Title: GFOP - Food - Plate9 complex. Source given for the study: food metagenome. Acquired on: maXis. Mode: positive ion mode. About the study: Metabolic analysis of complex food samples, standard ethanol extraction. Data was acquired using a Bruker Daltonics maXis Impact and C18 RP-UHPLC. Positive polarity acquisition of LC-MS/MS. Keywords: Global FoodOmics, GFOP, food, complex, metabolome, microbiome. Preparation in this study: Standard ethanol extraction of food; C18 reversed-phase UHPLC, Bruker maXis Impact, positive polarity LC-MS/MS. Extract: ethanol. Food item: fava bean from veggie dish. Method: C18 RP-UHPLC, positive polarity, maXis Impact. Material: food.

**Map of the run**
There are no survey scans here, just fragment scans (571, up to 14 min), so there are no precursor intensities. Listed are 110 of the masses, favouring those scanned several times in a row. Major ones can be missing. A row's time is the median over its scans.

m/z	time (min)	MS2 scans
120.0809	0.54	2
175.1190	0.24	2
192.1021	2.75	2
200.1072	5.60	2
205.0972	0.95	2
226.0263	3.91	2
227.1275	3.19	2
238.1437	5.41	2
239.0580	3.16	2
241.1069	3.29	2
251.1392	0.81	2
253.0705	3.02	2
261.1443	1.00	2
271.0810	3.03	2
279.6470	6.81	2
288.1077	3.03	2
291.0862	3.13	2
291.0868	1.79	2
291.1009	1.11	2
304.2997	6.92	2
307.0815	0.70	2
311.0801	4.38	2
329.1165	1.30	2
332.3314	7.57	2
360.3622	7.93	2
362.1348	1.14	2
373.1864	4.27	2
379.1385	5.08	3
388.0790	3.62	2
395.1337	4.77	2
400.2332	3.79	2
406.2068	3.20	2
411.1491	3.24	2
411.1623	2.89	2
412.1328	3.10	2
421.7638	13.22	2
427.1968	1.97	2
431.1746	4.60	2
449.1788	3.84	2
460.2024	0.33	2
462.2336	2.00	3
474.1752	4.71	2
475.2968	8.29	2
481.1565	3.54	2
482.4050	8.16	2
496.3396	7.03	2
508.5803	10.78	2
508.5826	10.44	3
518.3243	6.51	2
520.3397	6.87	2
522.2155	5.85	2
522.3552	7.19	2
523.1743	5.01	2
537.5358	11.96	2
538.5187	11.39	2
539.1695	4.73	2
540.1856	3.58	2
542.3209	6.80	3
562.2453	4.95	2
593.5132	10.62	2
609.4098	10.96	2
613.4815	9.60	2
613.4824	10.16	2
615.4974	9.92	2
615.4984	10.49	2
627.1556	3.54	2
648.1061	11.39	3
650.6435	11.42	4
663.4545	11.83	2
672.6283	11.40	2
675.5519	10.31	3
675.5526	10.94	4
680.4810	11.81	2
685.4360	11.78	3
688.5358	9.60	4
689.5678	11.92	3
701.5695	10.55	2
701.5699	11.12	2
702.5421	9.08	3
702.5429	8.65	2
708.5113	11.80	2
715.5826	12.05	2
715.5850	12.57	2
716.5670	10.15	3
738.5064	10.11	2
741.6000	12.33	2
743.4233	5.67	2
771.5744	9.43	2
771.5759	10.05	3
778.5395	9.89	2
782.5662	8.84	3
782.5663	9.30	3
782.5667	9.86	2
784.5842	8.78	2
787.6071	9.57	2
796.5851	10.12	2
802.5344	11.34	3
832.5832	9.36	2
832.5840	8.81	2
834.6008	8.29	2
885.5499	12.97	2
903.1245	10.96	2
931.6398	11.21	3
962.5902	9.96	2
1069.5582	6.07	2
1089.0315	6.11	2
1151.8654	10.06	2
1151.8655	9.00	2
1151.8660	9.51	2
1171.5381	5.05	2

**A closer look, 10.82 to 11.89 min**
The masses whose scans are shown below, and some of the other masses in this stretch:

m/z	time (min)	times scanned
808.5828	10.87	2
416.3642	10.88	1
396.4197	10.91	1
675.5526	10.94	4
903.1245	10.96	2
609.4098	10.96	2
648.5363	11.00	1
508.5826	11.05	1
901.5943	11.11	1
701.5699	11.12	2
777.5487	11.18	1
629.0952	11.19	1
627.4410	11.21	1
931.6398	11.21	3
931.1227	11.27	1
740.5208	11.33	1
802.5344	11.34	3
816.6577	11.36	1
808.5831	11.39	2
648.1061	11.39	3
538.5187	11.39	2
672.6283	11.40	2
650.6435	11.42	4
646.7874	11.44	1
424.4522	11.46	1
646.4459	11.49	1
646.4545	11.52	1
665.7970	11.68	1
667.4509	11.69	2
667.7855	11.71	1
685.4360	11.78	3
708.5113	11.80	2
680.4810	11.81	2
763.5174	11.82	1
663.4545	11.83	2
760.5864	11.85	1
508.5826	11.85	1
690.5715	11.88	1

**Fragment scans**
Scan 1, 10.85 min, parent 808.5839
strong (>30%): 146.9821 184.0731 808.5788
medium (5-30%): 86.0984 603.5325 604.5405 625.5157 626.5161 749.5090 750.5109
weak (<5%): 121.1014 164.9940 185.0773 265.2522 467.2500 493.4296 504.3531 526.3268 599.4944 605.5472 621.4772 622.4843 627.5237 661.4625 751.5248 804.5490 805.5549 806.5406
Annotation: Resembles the [M+Na]+ spectrum of PC 36:1 (m/z 810.5983); the precursor differs by -H2. That gives C44H84NO8P ([M+Na]+). The formula is firmer than the structure.
Peak formulas, by exact mass:
  808.5788: C44H84NNaO8P+ (precursor)
  751.5248: C41H77NaO8P+ (loss of C3H7N)
  749.5090: C41H75NaO8P+ (loss of C3H9N)
  265.2522: C18H33O+
  146.9821: C2H5NaO4P+

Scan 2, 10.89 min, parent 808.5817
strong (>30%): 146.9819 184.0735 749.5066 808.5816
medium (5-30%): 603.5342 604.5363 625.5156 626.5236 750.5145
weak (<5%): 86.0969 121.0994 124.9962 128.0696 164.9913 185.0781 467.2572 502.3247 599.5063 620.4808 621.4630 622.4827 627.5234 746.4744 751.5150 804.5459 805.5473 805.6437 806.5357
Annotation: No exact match. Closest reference: PC 36:1 ([M+Na]+ 810.5983), shifted by -2.0157 (-H2). So [M+Na]+ of C44H84NO8P. The scaffold is a hypothesis.
Peak formulas, by exact mass:
  808.5816: C44H84NNaO8P+ (precursor)
  750.5145: C41H76NaO8P+•
  749.5066: C41H75NaO8P+ (loss of C3H9N)
  626.5236: C35H74NNaO4P+ (loss of C9H10O4)
  146.9819: C2H5NaO4P+

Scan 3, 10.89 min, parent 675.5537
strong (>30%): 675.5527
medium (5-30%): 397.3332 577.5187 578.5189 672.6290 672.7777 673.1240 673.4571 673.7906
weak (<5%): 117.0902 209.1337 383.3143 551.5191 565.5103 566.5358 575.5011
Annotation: Tentative composition C40H76NaO6+.

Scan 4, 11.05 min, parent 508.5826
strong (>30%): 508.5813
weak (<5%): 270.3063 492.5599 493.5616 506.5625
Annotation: Tentative composition C35H74N+. A better scan would help confirm this.

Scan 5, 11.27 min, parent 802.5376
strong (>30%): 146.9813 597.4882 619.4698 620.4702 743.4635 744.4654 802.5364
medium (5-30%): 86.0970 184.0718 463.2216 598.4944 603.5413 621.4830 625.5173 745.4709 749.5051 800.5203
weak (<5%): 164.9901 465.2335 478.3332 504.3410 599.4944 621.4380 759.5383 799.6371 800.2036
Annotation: Lipid PC 36:5 (C44H78NO8P, [M+Na]+); chains and positions are not fixed.
Peak formulas, by exact mass:
  802.5364: C44H78NNaO8P+ (precursor)
  743.4635: C41H69NaO8P+ (loss of C3H9N)
  504.3410: C24H52NNaO6P+
  463.2216: C23H37NaO6P+
  146.9813: C2H5NaO4P+
  86.0970: C5H12N+

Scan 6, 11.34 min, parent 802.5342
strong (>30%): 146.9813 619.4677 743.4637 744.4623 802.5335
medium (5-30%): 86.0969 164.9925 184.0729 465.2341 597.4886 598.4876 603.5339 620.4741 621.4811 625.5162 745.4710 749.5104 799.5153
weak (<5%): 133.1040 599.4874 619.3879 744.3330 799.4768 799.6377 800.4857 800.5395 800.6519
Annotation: Lipid PC 36:5 (C44H78NO8P, [M+Na]+); chains and positions are not fixed.
Peak formulas, by exact mass:
  802.5335: C44H78NNaO8P+ (precursor)
  743.4637: C41H69NaO8P+ (loss of C3H9N)
  597.4886: C39H65O4+
  164.9925: C2H7NaO5P+
  146.9813: C2H5NaO4P+
  86.0969: C5H12N+

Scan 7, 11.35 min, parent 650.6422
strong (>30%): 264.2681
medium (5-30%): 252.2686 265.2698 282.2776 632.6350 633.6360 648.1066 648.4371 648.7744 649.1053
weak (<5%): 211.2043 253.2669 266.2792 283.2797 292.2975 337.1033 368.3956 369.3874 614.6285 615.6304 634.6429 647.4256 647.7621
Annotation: The fragments point to ceramide: Cer 18:1;O2/24:0, C42H83NO3, [M+H]+.
Peak formulas, by exact mass:
  632.6350: C42H82NO2+ (loss of H2O)
  264.2681: C18H34N+
  252.2686: C17H34N+

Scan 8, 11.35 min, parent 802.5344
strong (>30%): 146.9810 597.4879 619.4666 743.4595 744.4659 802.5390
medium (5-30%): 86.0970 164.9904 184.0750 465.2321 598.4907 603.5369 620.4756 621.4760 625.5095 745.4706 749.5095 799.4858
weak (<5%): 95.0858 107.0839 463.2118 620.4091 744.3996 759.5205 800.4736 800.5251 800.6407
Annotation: Lipid PC 36:5 (C44H78NO8P, [M+Na]+); chains and positions are not fixed.
Peak formulas, by exact mass:
  802.5390: C44H78NNaO8P+ (precursor)
  743.4595: C41H69NaO8P+ (loss of C3H9N)
  620.4756: C35H68NNaO4P+ (loss of C9H10O4)
  620.4091: C35H59NO6P+ (loss of C9H19NaO2)
  603.5369: C39H71O4+ (loss of C5H7NNaO4P)
  184.0750: C12H10NO+
  146.9810: C2H5NaO4P+
  86.0970: C5H12N+

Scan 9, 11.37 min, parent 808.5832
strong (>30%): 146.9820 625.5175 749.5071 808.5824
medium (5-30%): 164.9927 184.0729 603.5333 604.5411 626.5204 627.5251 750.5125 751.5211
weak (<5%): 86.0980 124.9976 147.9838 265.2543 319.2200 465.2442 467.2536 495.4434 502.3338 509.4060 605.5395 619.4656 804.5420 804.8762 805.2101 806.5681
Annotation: Likely formula C44H84NO8P ([M+Na]+, ion C44H84NNaO8P+). Class: Glycerophospholipids.
Peak formulas, by exact mass:
  808.5824: C44H84NNaO8P+ (precursor)
  749.5071: C41H75NaO8P+ (loss of C3H9N)
  495.4434: C31H59O4+
  164.9927: C2H7NaO5P+
  146.9820: C2H5NaO4P+

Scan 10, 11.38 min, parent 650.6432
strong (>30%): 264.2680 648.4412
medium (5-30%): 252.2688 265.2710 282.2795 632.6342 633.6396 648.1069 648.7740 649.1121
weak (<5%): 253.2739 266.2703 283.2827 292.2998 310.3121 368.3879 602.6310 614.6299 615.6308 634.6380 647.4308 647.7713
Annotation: Cer 18:1;O2/24:0, C42H83NO3, [M+H]+; ceramide by its class-specific fragments.
Peak formulas, by exact mass:
  632.6342: C42H82NO2+ (loss of H2O)
  282.2795: C18H36NO+
  264.2680: C18H34N+
  252.2688: C17H34N+

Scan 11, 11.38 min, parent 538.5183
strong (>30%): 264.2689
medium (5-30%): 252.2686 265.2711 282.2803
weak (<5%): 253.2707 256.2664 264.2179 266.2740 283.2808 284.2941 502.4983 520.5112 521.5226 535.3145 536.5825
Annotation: Cer 18:1;O2/16:0, C34H67NO3, [M+H]+; ceramide by its class-specific fragments. Double-bond positions are not determined.
Peak formulas, by exact mass:
  282.2803: C18H36NO+
  264.2689: C18H34N+
  252.2686: C17H34N+

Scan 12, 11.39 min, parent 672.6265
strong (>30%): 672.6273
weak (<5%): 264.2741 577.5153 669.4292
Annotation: Composition C42H83NNaO3+; not identified further. Another ion of the same compound would help confirm this.

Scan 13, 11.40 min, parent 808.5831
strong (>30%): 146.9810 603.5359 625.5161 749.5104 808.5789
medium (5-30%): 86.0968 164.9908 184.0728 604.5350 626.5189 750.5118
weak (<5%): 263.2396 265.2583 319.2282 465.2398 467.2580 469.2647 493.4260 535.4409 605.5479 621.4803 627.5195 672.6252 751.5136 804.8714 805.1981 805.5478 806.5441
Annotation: Likely formula C44H84NO8P ([M+Na]+, ion C44H84NNaO8P+). Class: Glycerophospholipids.
Peak formulas, by exact mass:
  808.5789: C44H84NNaO8P+ (precursor)
  749.5104: C41H75NaO8P+ (loss of C3H9N)
  603.5359: C39H71O4+
  146.9810: C2H5NaO4P+
  86.0968: C5H12N+

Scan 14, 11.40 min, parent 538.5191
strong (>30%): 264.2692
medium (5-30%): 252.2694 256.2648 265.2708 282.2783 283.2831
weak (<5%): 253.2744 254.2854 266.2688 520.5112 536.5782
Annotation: Level 3: Cer 18:1;O2/16:0 | C34H67NO3 | [M+H]+. Double-bond positions are not determined.
Peak formulas, by exact mass:
  282.2783: C18H36NO+
  264.2692: C18H34N+
  256.2648: C16H34NO+
  252.2694: C17H34N+

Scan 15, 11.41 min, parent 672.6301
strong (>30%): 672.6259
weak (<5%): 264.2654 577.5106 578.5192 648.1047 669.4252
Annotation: Tentative composition C42H83NNaO3+. Another ion of the same compound would help confirm this.

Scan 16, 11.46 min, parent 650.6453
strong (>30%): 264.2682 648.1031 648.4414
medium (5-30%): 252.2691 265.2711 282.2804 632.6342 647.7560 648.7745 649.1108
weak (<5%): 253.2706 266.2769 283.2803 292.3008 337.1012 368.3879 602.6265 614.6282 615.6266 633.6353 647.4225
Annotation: The fragments point to ceramide: Cer 18:1;O2/24:0, C42H83NO3, [M+H]+.
Peak formulas, by exact mass:
  632.6342: C42H82NO2+ (loss of H2O)
  282.2804: C18H36NO+
  264.2682: C18H34N+
  252.2691: C17H34N+

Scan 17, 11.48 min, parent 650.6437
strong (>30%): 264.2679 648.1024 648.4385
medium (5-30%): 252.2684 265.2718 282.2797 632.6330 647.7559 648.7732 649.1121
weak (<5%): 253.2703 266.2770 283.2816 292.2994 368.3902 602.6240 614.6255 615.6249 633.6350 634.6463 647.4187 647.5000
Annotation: ceramide; Cer 18:1;O2/24:0; C42H83NO3; [M+H]+. Double-bond positions are not determined.
Peak formulas, by exact mass:
  632.6330: C42H82NO2+ (loss of H2O)
  282.2797: C18H36NO+
  264.2679: C18H34N+
  252.2684: C17H34N+

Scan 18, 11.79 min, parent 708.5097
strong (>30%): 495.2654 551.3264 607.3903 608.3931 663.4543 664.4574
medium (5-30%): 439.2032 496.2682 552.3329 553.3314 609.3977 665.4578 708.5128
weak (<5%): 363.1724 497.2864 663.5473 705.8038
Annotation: Neutral losses: C2H7N to 663.4543. Tentative formulas, best first: C37H76NO7P2+ 0.38. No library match.

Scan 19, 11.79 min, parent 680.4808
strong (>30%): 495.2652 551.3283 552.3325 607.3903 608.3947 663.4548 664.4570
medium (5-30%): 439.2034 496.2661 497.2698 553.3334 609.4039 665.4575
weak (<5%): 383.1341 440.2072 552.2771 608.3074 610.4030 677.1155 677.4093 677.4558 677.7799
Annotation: Likely Tris(2,4-di-tert-butylphenyl)phosphate, CC(C)(C)c1ccc(OP(=O)(Oc2ccc(C(C)(C)C)cc2C(C)(C)C)Oc2ccc(C(C)(C)C)cc2C(C)(C)C)c(C(C)(C)C)c1 (C42H63O4P, [M+NH4]+). Class: Organic phosphoric acids and derivatives.
Peak formulas, by exact mass:
  663.4548: C42H64O4P+ (loss of NH3)
  607.3903: C38H56O4P+ (loss of C4H11N)
  551.3283: C34H48O4P+ (loss of C8H19N)
  495.2652: C30H40O4P+ (loss of C12H27N)
  439.2034: C26H32O4P+
Possible structures for C42H63O4P [M+NH4]+ (probability):
  Tris(2,4-di-tert-butylphenyl)phosphate, CC(C)(C)c1ccc(OP(=O)(Oc2ccc(C(C)(C)C)cc2C(C)(C)C)Oc2ccc(C(C)(C)C)cc2C(C)(C)C)c(C(C)(C)C)c1 (83%)
  something else (17%)

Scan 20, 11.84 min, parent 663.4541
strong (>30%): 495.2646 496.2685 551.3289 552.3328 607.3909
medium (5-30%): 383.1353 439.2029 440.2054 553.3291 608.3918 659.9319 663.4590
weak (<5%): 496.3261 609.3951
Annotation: Comes out with scan 19, and together they fit one molecule, C42H63O4P, as [M+NH4]+ there and [M+H]+ here. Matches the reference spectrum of Tris(2,4-di-tert-butylphenyl)phosphate. Formula C42H63O4P, ion [M+H]+, structure CC(C)(C)c1ccc(OP(=O)(Oc2ccc(C(C)(C)C)cc2C(C)(C)C)Oc2ccc(C(C)(C)C)cc2C(C)(C)C)c(C(C)(C)C)c1.
Peak formulas, by exact mass:
  663.4590: C42H64O4P+ (precursor)
  607.3909: C38H56O4P+ (loss of C4H8)
  551.3289: C34H48O4P+ (loss of C8H16)
  495.2646: C30H40O4P+ (loss of C12H24)
  439.2029: C26H32O4P+

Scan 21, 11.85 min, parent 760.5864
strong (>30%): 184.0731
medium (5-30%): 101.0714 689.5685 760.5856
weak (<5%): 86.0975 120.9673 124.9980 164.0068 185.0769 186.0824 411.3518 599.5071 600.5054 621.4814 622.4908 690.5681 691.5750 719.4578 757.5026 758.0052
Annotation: [M+H]+ of PC 34:1, C42H82NO8P (rule-based lipid annotation). Only the total of carbons and double bonds is known.
Peak formulas, by exact mass:
  760.5856: C42H83NO8P+ (precursor)
  184.0731: C5H15NO4P+

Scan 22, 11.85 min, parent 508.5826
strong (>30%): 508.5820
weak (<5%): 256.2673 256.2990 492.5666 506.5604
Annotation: Tentative composition C35H74N+.

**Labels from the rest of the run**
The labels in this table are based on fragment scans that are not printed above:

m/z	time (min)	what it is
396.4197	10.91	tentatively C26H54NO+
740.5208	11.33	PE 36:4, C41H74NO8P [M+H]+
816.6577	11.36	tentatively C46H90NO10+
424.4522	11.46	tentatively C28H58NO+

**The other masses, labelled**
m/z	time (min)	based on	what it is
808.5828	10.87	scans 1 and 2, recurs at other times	probably C44H84NO8P [M+Na]+ (perhaps background, or a peak's tail)
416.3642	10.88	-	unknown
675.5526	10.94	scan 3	tentatively C40H76NaO6+
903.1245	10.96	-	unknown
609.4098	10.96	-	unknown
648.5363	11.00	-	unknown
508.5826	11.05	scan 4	tentatively C35H74N+
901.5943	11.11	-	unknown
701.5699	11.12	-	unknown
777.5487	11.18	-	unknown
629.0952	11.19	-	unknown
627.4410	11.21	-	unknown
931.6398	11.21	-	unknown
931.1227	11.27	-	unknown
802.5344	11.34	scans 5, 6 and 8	PC 36:5, C44H78NO8P [M+Na]+
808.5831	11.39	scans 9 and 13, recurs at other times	probably C44H84NO8P [M+Na]+ (perhaps background, or a peak's tail)
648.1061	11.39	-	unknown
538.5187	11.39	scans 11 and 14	Cer 18:1;O2/16:0, C34H67NO3 [M+H]+
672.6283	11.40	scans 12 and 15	probably C42H83NNaO3+
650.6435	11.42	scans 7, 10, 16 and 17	Cer 18:1;O2/24:0, C42H83NO3 [M+H]+
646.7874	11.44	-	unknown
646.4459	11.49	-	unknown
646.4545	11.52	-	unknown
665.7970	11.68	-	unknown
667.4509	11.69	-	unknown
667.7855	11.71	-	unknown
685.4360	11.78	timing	probably [M+Na]+ of the molecule that gives 663.4545 (putatively Tris(2,4-di-tert-butylphenyl)phosphate), usually a lab contaminant
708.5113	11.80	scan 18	unknown
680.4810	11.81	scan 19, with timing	probably [M+NH4]+ of the molecule that gives 663.4545 (putatively Tris(2,4-di-tert-butylphenyl)phosphate), usually a lab contaminant
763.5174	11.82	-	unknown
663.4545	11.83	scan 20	putatively Tris(2,4-di-tert-butylphenyl)phosphate, C42H63O4P [M+H]+, usually a lab contaminant
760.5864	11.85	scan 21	PC 34:1, C42H82NO8P [M+H]+
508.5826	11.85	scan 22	tentatively C35H74N+
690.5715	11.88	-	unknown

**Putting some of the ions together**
- At 11.83 min, 3 masses probably come from one molecule, putatively Tris(2,4-di-tert-butylphenyl)phosphate (C42H63O4P), usually a lab contaminant: 663.4545 [M+H]+, 685.4360 [M+Na]+ and 680.4810 [M+NH4]+.